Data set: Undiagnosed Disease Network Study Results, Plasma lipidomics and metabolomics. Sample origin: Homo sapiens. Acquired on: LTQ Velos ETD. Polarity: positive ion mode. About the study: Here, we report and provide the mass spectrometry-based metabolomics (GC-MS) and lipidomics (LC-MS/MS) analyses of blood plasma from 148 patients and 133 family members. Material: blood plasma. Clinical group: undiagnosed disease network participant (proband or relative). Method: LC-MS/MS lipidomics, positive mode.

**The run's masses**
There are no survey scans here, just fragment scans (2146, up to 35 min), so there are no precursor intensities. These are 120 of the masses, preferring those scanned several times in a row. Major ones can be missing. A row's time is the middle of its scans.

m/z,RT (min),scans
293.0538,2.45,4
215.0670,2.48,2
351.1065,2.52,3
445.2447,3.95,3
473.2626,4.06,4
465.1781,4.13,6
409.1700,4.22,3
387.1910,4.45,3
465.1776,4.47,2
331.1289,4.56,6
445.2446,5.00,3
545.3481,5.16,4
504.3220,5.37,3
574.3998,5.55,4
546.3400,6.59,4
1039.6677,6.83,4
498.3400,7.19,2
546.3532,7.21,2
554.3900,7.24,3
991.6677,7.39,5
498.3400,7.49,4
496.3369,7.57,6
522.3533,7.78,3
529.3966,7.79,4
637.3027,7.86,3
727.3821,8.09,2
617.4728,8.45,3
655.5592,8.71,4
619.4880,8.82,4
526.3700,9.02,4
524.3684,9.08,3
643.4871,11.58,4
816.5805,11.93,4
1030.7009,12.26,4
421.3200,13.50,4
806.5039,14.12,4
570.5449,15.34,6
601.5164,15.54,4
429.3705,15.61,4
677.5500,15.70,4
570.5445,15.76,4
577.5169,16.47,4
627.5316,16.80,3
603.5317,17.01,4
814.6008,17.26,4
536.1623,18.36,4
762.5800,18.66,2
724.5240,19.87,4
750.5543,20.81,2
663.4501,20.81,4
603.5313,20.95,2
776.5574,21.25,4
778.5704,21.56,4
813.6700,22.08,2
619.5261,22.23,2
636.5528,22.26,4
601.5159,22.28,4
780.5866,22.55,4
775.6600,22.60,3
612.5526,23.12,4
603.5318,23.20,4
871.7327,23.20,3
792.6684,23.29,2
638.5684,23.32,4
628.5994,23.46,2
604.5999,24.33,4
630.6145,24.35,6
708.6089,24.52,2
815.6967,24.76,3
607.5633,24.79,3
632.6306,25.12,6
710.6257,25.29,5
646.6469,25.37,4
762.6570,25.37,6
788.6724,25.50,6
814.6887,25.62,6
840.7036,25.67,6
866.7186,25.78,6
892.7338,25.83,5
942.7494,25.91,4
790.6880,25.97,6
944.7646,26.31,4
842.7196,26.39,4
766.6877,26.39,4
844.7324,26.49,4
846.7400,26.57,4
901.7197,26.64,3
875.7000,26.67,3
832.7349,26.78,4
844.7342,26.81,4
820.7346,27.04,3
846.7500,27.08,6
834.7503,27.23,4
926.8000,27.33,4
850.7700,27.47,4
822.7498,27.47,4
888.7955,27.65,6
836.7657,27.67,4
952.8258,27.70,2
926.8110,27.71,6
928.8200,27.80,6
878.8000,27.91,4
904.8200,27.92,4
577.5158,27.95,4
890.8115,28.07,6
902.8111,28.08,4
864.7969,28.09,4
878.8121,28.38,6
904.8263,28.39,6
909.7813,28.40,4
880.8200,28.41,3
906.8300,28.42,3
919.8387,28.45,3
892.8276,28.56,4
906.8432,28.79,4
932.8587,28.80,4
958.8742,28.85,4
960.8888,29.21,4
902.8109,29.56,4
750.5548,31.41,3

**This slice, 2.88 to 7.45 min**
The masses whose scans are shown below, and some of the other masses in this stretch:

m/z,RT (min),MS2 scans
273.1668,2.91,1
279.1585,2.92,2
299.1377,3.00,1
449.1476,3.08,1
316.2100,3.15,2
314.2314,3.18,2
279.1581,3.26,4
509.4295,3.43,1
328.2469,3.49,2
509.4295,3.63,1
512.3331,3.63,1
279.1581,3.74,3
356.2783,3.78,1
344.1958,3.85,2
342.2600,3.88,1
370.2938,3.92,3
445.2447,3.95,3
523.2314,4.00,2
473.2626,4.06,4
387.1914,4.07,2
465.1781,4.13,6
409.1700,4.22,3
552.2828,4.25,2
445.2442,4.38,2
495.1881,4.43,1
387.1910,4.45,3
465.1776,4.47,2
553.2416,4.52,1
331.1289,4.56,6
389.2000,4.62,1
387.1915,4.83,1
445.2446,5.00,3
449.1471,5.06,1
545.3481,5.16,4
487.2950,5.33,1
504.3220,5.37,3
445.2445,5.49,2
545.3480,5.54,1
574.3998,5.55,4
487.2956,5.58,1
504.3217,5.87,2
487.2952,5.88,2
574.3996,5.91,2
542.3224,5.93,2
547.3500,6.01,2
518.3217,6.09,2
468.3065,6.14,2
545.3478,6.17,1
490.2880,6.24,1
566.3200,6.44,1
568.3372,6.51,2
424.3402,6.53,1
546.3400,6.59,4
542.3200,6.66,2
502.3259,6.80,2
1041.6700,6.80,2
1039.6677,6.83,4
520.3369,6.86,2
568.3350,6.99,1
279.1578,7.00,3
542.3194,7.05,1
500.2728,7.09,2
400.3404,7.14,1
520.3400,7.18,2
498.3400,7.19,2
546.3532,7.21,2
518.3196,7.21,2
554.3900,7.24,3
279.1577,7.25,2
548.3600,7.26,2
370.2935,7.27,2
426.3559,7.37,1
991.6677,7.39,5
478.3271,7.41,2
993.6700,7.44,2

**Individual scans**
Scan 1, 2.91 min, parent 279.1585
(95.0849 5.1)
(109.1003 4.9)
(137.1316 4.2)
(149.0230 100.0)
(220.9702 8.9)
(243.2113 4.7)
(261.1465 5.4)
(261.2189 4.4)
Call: Likely formula C16H22O4 ([M+H]+, ion C16H23O4+). Likely class: Benzene and substituted derivatives.
Peak assignments: 149.0230: C8H5O3+ | 137.1316: C10H17+ | 109.1003: C8H13+ | 95.0849: C7H11+
Structure candidates for C16H22O4 [M+H]+, most likely first: Dibutyl phthalate, CCCCOC(=O)c1ccccc1C(=O)OCCCC: 0.11 | Octyl hydrogen phthalate, CCCCCCCCOC(=O)c1ccccc1C(=O)O: 0.04 | Diisobutyl phthalate, CC(C)COC(=O)c1ccccc1C(=O)OCC(C)C: 0.04 | none of these: 0.81

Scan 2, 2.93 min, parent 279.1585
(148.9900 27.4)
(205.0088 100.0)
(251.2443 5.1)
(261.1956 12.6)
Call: Ion formula C16H23O4+; adduct and structure open. A better scan would help confirm this. Some main peaks are unassigned, so the spectrum may be mixed.

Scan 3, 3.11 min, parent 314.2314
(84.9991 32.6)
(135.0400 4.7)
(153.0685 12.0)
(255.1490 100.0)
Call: Best ion formula, uncertain: C17H32NO4+. A better scan would help confirm this.

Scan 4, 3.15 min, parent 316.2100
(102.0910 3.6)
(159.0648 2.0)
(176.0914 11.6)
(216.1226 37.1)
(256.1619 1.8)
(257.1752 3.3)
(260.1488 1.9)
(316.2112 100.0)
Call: Likely formula C16H29NO5 ([M+H]+, ion C16H30NO5+).
Peak assignments: 316.2112: precursor | 260.1488: C12H22NO5+ (C4H8 lost) | 257.1752: C14H25O4+ (C2H5NO lost) | 216.1226: C10H18NO4+ | 176.0914: C7H14NO4+ | 159.0648: C7H11O4+ | 102.0910: C5H12NO+
Structure candidates for C16H29NO5 [M+H]+, most likely first: COC(=O)CCC(=O)OCCN1C(C)(C)CC(O)CC1(C)C: 0.37 | C=C(CC(=O)OC)OOCCN1C(C)(C)CC(O)CC1(C)C: 0.17 | none of these: 0.46

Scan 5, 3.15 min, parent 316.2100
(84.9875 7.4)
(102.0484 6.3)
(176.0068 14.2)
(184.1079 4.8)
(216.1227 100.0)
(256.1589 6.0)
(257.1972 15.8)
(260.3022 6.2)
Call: Likely formula C16H29NO5 ([M+H]+, ion C16H30NO5+). A better scan would help confirm this.
Peak assignments: 216.1227: C10H18NO4+
Structure candidates for C16H29NO5 [M+H]+, most likely first: COC(=O)CCC(=O)OCCN1C(C)(C)CC(O)CC1(C)C: 0.26 | C=C(CC(=O)OC)OOCCN1C(C)(C)CC(O)CC1(C)C: 0.12 | none of these: 0.62

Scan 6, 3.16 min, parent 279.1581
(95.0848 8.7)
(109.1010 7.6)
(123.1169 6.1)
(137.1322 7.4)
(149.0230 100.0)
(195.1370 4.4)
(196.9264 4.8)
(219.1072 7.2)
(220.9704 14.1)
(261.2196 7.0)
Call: Likely formula C16H22O4 ([M+H]+, ion C16H23O4+). Likely class: Benzene and substituted derivatives.
Peak assignments: 195.1370: C12H19O2+ (C4H4O2 lost) | 149.0230: C8H5O3+ | 137.1322: C10H17+ | 123.1169: C9H15+ | 109.1010: C8H13+ | 95.0848: C7H11+
Structure candidates for C16H22O4 [M+H]+, most likely first: Dibutyl phthalate, CCCCOC(=O)c1ccccc1C(=O)OCCCC: 0.11 | none of these: 0.89

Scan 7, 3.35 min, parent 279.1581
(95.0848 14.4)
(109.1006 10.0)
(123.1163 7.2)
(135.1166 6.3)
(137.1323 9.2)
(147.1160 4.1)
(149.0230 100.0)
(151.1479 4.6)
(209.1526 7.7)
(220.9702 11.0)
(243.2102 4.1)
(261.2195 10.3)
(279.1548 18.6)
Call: Likely formula C16H22O4 ([M+H]+, ion C16H23O4+).
Peak assignments: 209.1526: C13H21O2+ (C3H2O2 lost) | 151.1479: C11H19+ | 149.0230: C8H5O3+ | 147.1160: C11H15+ | 137.1323: C10H17+ | 135.1166: C10H15+ | 123.1163: C9H15+ | 109.1006: C8H13+ | 95.0848: C7H11+

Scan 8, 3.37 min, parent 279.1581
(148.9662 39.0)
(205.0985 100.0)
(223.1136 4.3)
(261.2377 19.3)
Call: Ion formula C16H23O4+; adduct and structure open. A better scan would help confirm this. Some main peaks are unassigned, so the spectrum may be mixed.

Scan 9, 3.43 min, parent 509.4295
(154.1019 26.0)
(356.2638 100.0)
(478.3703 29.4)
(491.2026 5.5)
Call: Best ion formula, uncertain: C30H57N2O4+. A better scan would help confirm this.

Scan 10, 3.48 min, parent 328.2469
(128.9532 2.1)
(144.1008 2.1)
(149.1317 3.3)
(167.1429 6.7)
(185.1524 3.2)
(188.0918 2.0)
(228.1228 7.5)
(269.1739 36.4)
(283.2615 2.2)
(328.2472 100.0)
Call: Likely formula C18H33NO4 ([M+H]+, ion C18H34NO4+). Likely class: Fatty Acyls.
Peak assignments: 328.2472: precursor | 269.1739: C15H25O4+ (C3H9N lost) | 228.1228: C11H18NO4+ | 188.0918: C8H14NO4+ | 185.1524: C11H21O2+ | 167.1429: C11H19O+ | 149.1317: C11H17+ | 144.1008: C7H14NO2+

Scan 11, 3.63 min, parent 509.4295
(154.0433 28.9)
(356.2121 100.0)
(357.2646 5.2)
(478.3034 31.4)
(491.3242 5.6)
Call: Best ion formula, uncertain: C30H57N2O4+. A better scan would help confirm this. Some main peaks are unassigned, so the spectrum may be mixed.

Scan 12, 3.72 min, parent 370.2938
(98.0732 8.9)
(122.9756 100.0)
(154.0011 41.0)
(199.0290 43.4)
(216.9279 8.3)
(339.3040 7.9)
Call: Best ion formula, uncertain: C21H40NO4+. A better scan would help confirm this. Some main peaks are unassigned, so the spectrum may be mixed.

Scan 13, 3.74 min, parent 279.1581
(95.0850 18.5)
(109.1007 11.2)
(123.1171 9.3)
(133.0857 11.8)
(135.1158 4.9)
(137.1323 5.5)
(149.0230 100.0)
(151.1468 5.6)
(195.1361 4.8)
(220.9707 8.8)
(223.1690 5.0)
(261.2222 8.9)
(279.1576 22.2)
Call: Likely formula C16H22O4 ([M+H]+, ion C16H23O4+). Likely class: Benzene and substituted derivatives.
Peak assignments: 279.1576: precursor | 223.1690: C14H23O2+ (C2O2 lost) | 151.1468: C11H19+ | 149.0230: C8H5O3+ | 137.1323: C10H17+ | 135.1158: C10H15+ | 123.1171: C9H15+ | 109.1007: C8H13+ | 95.0850: C7H11+

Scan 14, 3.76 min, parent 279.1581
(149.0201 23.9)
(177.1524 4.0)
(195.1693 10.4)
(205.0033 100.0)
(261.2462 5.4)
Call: Ion formula C16H23O4+; adduct and structure open. A better scan would help confirm this. Some main peaks are unassigned, so the spectrum may be mixed.

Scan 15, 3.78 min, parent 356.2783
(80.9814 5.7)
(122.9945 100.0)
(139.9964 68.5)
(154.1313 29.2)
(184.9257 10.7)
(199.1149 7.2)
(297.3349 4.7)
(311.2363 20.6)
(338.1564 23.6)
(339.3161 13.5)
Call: Best ion formula, uncertain: C20H38NO4+. A better scan would help confirm this.

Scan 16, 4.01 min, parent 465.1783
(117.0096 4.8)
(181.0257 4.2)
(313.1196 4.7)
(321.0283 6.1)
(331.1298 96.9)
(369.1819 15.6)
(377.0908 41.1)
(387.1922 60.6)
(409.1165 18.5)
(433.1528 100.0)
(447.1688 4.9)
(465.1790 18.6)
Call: Mass differences fit CH4O to 433.1528, C4H8 to 409.1165. Formula candidates: C20H35O8P2+ 0.51. If right, neutral C20H34O8P2, [M+H]+. Assuming C20H35O8P2+: fragment formulas: 447.1688 C20H33O7P2+, 433.1528 C19H31O7P2+, 409.1165 C16H27O8P2+, 377.0908 C15H23O7P2+, 369.1819 C19H30O5P+, 321.0283 C11H15O7P2+, 313.1196 C15H22O5P+, 181.0257 C5H10O5P+.

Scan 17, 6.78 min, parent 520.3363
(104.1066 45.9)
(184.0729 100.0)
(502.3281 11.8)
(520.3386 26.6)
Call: Fragments are those of a lysophosphatidylcholine. Mass fits LPC 18:2, C26H50NO7P, as [M+H]+.
Peak assignments: 520.3386: precursor | 502.3281: C26H49NO6P+ (H2O lost) | 184.0729: C5H15NO4P+ | 104.1066: C5H14NO+

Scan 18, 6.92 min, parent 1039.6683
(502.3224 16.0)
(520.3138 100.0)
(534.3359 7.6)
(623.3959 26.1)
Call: Elutes with scan 17, and together they fit one molecule, C26H50NO7P, as [M+H]+ there and [2M+H]+ here. So this ion is probably C52H101N2O14P2+.

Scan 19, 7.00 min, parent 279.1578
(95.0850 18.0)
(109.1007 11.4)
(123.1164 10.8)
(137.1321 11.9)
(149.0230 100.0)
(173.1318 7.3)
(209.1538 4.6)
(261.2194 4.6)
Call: Likely formula C16H22O4 ([M+H]+, ion C16H23O4+).
Peak assignments: 209.1538: C13H21O2+ (C3H2O2 lost) | 173.1318: C13H17+ | 149.0230: C8H5O3+ | 137.1321: C10H17+ | 123.1164: C9H15+ | 109.1007: C8H13+ | 95.0850: C7H11+

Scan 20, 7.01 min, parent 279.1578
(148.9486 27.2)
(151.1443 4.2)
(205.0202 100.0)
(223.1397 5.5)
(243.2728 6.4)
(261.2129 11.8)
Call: Ion formula C16H23O4+; adduct and structure open. A better scan would help confirm this. Some main peaks are unassigned, so the spectrum may be mixed.

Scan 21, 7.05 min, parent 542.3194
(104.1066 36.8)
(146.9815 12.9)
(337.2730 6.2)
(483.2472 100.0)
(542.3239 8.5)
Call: Likely formula C26H50NO7P ([M+Na]+, ion C26H50NNaO7P+). Likely class: Glycerophospholipids.
Peak assignments: 542.3239: precursor | 483.2472: C23H41NaO7P+ (C3H9N lost) | 337.2730: C21H37O3+ | 146.9815: C2H5NaO4P+ | 104.1066: C5H14NO+

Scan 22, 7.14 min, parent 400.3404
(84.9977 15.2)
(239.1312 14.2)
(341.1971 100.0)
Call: Ion formula C23H46NO4+; adduct and structure open. A better scan would help confirm this. Some main peaks are unassigned, so the spectrum may be mixed.

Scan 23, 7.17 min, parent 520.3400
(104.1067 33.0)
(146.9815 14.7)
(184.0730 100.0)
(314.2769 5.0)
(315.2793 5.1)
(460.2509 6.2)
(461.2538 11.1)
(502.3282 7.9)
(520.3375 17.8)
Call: A weak lead: LPC 18:2, C26H50NO7P, [M+H]+.
Peak assignments: 520.3375: precursor | 502.3282: C26H49NO6P+ (H2O lost) | 184.0730: C5H15NO4P+ | 104.1067: C5H14NO+

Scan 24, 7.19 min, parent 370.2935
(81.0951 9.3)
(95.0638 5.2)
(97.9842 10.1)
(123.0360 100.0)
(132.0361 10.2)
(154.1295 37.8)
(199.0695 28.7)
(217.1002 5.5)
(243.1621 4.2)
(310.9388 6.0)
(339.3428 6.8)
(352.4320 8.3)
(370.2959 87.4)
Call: Best ion formula, uncertain: C21H40NO4+. A better scan would help confirm this. Some main peaks are unassigned, so the spectrum may be mixed.

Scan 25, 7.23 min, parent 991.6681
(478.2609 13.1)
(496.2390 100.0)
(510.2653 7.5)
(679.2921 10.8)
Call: Best ion formula, uncertain: C48H101N2O14P2+. A better scan would help confirm this.

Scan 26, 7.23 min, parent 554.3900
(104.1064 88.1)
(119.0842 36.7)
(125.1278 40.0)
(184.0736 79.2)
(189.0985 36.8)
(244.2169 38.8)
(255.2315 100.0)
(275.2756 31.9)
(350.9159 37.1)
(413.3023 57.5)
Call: Best ion formula, uncertain: C26H57N3O7P+. A better scan would help confirm this.
Peak assignments: 413.3023: C20H46O6P+ | 255.2315: C16H31O2+ | 244.2169: C18H28+• | 184.0736: C5H15NO4P+ | 119.0842: C9H11+ | 104.1064: C5H14NO+

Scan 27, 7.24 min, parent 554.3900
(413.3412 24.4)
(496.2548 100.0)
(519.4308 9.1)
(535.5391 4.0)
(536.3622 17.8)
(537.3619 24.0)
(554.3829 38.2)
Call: Best ion formula, uncertain: C26H57N3O7P+. A better scan would help confirm this.

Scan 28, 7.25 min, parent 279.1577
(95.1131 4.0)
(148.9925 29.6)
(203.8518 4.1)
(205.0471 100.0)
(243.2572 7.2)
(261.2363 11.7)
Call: Ion formula C16H23O4+; adduct and structure open. A better scan would help confirm this. Some main peaks are unassigned, so the spectrum may be mixed.

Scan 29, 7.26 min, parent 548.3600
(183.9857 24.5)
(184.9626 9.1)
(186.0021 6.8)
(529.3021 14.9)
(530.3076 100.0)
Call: Best ion formula, uncertain: C28H53NO7P+. What was isolated is the M+2 isotope of that ion.

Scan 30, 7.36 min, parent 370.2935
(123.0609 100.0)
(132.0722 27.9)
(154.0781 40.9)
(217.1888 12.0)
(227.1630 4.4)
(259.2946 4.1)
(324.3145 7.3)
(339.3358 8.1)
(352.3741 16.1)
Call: Best ion formula, uncertain: C21H40NO4+. A better scan would help confirm this. Some main peaks are unassigned, so the spectrum may be mixed.

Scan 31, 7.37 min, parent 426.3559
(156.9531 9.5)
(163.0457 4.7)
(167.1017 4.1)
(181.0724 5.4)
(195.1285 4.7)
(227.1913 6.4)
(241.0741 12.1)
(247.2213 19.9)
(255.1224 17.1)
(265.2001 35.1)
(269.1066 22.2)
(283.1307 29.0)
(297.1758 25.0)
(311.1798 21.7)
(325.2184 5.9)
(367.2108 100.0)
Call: Best ion formula, uncertain: C25H48NO4+. A better scan would help confirm this. Some main peaks are unassigned, so the spectrum may be mixed.

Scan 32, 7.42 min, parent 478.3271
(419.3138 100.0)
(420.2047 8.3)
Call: A weak lead: LPC O-16:2, C24H48NO6P, [M+H]+. A better scan would help confirm this.

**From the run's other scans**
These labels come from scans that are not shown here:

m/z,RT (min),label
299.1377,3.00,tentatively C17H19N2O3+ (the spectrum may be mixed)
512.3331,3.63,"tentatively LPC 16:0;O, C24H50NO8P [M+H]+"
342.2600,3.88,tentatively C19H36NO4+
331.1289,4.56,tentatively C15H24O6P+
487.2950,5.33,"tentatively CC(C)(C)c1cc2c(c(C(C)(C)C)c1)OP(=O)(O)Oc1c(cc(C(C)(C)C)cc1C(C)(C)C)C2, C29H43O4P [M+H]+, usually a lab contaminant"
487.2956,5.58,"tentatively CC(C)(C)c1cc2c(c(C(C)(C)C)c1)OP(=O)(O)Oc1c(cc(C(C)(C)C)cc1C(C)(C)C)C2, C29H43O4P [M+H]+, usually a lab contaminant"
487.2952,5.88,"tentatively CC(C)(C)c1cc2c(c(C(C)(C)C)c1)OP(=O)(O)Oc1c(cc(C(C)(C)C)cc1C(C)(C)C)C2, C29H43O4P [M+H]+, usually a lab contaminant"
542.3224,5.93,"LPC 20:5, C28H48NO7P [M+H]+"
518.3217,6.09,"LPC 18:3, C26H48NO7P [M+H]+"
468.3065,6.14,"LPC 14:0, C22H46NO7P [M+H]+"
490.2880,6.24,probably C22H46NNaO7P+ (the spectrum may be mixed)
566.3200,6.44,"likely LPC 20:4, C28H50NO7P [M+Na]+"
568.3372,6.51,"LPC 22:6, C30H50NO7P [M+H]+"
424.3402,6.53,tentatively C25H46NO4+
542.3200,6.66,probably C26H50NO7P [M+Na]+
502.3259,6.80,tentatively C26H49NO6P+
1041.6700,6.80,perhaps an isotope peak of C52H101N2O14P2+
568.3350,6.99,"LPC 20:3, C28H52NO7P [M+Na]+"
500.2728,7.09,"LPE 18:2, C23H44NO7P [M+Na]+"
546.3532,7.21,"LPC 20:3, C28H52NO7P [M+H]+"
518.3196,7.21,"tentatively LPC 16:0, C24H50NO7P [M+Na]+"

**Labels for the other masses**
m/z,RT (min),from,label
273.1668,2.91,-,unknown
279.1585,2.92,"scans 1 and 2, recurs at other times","probably C16H22O4 [M+H]+ (perhaps background, or a peak's tail)"
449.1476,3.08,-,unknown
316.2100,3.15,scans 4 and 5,probably C16H29NO5 [M+H]+
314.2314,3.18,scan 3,tentatively C17H32NO4+
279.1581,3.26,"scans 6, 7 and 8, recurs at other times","probably C16H22O4 [M+H]+ (perhaps background, or a peak's tail)"
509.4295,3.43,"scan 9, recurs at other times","tentatively C30H57N2O4+ (perhaps background, or a peak's tail)"
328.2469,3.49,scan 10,probably C18H33NO4 [M+H]+
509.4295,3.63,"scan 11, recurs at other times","tentatively C30H57N2O4+ (the spectrum may be mixed) (perhaps background, or a peak's tail)"
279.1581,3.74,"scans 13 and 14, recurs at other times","probably C16H22O4 [M+H]+ (perhaps background, or a peak's tail)"
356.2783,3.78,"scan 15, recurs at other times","tentatively C20H38NO4+ (perhaps background, or a peak's tail)"
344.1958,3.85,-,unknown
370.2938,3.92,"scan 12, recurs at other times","tentatively C21H40NO4+ (the spectrum may be mixed) (perhaps background, or a peak's tail)"
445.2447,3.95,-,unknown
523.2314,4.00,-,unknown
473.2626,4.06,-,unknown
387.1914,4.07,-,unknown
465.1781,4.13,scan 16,unknown
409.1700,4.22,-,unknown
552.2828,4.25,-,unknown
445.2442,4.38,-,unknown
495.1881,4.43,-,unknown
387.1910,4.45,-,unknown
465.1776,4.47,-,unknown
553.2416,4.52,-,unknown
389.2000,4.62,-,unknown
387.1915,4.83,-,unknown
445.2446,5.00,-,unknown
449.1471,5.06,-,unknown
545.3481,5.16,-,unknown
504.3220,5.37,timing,"probably [M+NH4]+ of the molecule that gives 487.2950 (C29H43O4P), usually a lab contaminant"
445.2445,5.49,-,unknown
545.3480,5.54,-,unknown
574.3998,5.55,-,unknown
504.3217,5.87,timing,"probably [M+NH4]+ of the molecule that gives 487.2952 (C29H43O4P), usually a lab contaminant"
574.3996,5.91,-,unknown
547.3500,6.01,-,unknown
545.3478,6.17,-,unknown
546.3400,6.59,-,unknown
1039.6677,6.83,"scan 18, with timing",probably [2M+H]+ of the molecule that gives 520.3369 (LPC 18:2)
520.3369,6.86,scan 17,"LPC 18:2, C26H50NO7P [M+H]+"
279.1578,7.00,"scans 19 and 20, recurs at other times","probably C16H22O4 [M+H]+ (perhaps background, or a peak's tail)"
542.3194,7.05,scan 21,probably C26H50NO7P [M+Na]+
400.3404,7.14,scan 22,probably C23H46NO4+ (the spectrum may be mixed)
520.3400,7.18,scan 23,"tentatively LPC 18:2, C26H50NO7P [M+H]+"
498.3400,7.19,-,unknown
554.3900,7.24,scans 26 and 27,tentatively C26H57N3O7P+
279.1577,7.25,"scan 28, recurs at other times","probably C16H23O4+ (the spectrum may be mixed) (perhaps background, or a peak's tail)"
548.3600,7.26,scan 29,perhaps an isotope peak of C28H53NO7P+
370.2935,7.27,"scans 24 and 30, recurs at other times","tentatively C21H40NO4+ (the spectrum may be mixed) (perhaps background, or a peak's tail)"
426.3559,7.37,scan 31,tentatively C25H48NO4+ (the spectrum may be mixed)
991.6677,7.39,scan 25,tentatively C48H101N2O14P2+
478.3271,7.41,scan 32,"tentatively LPC O-16:2, C24H48NO6P [M+H]+"
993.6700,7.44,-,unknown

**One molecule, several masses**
- At 5.33 min, 2 masses probably come from one molecule, tentatively CC(C)(C)c1cc2c(c(C(C)(C)C)c1)OP(=O)(O)Oc1c(cc(C(C)(C)C)cc1C(C)(C)C)C2 (C29H43O4P), usually a lab contaminant: 487.2950 [M+H]+ and 504.3220 [M+NH4]+.
- At 5.88 min, 2 masses probably come from one molecule, tentatively CC(C)(C)c1cc2c(c(C(C)(C)C)c1)OP(=O)(O)Oc1c(cc(C(C)(C)C)cc1C(C)(C)C)C2 (C29H43O4P), usually a lab contaminant: 487.2952 [M+H]+ and 504.3217 [M+NH4]+.
- At 6.86 min, 2 masses probably come from one molecule, LPC 18:2 (C26H50NO7P): 520.3369 [M+H]+ and 1039.6677 [2M+H]+.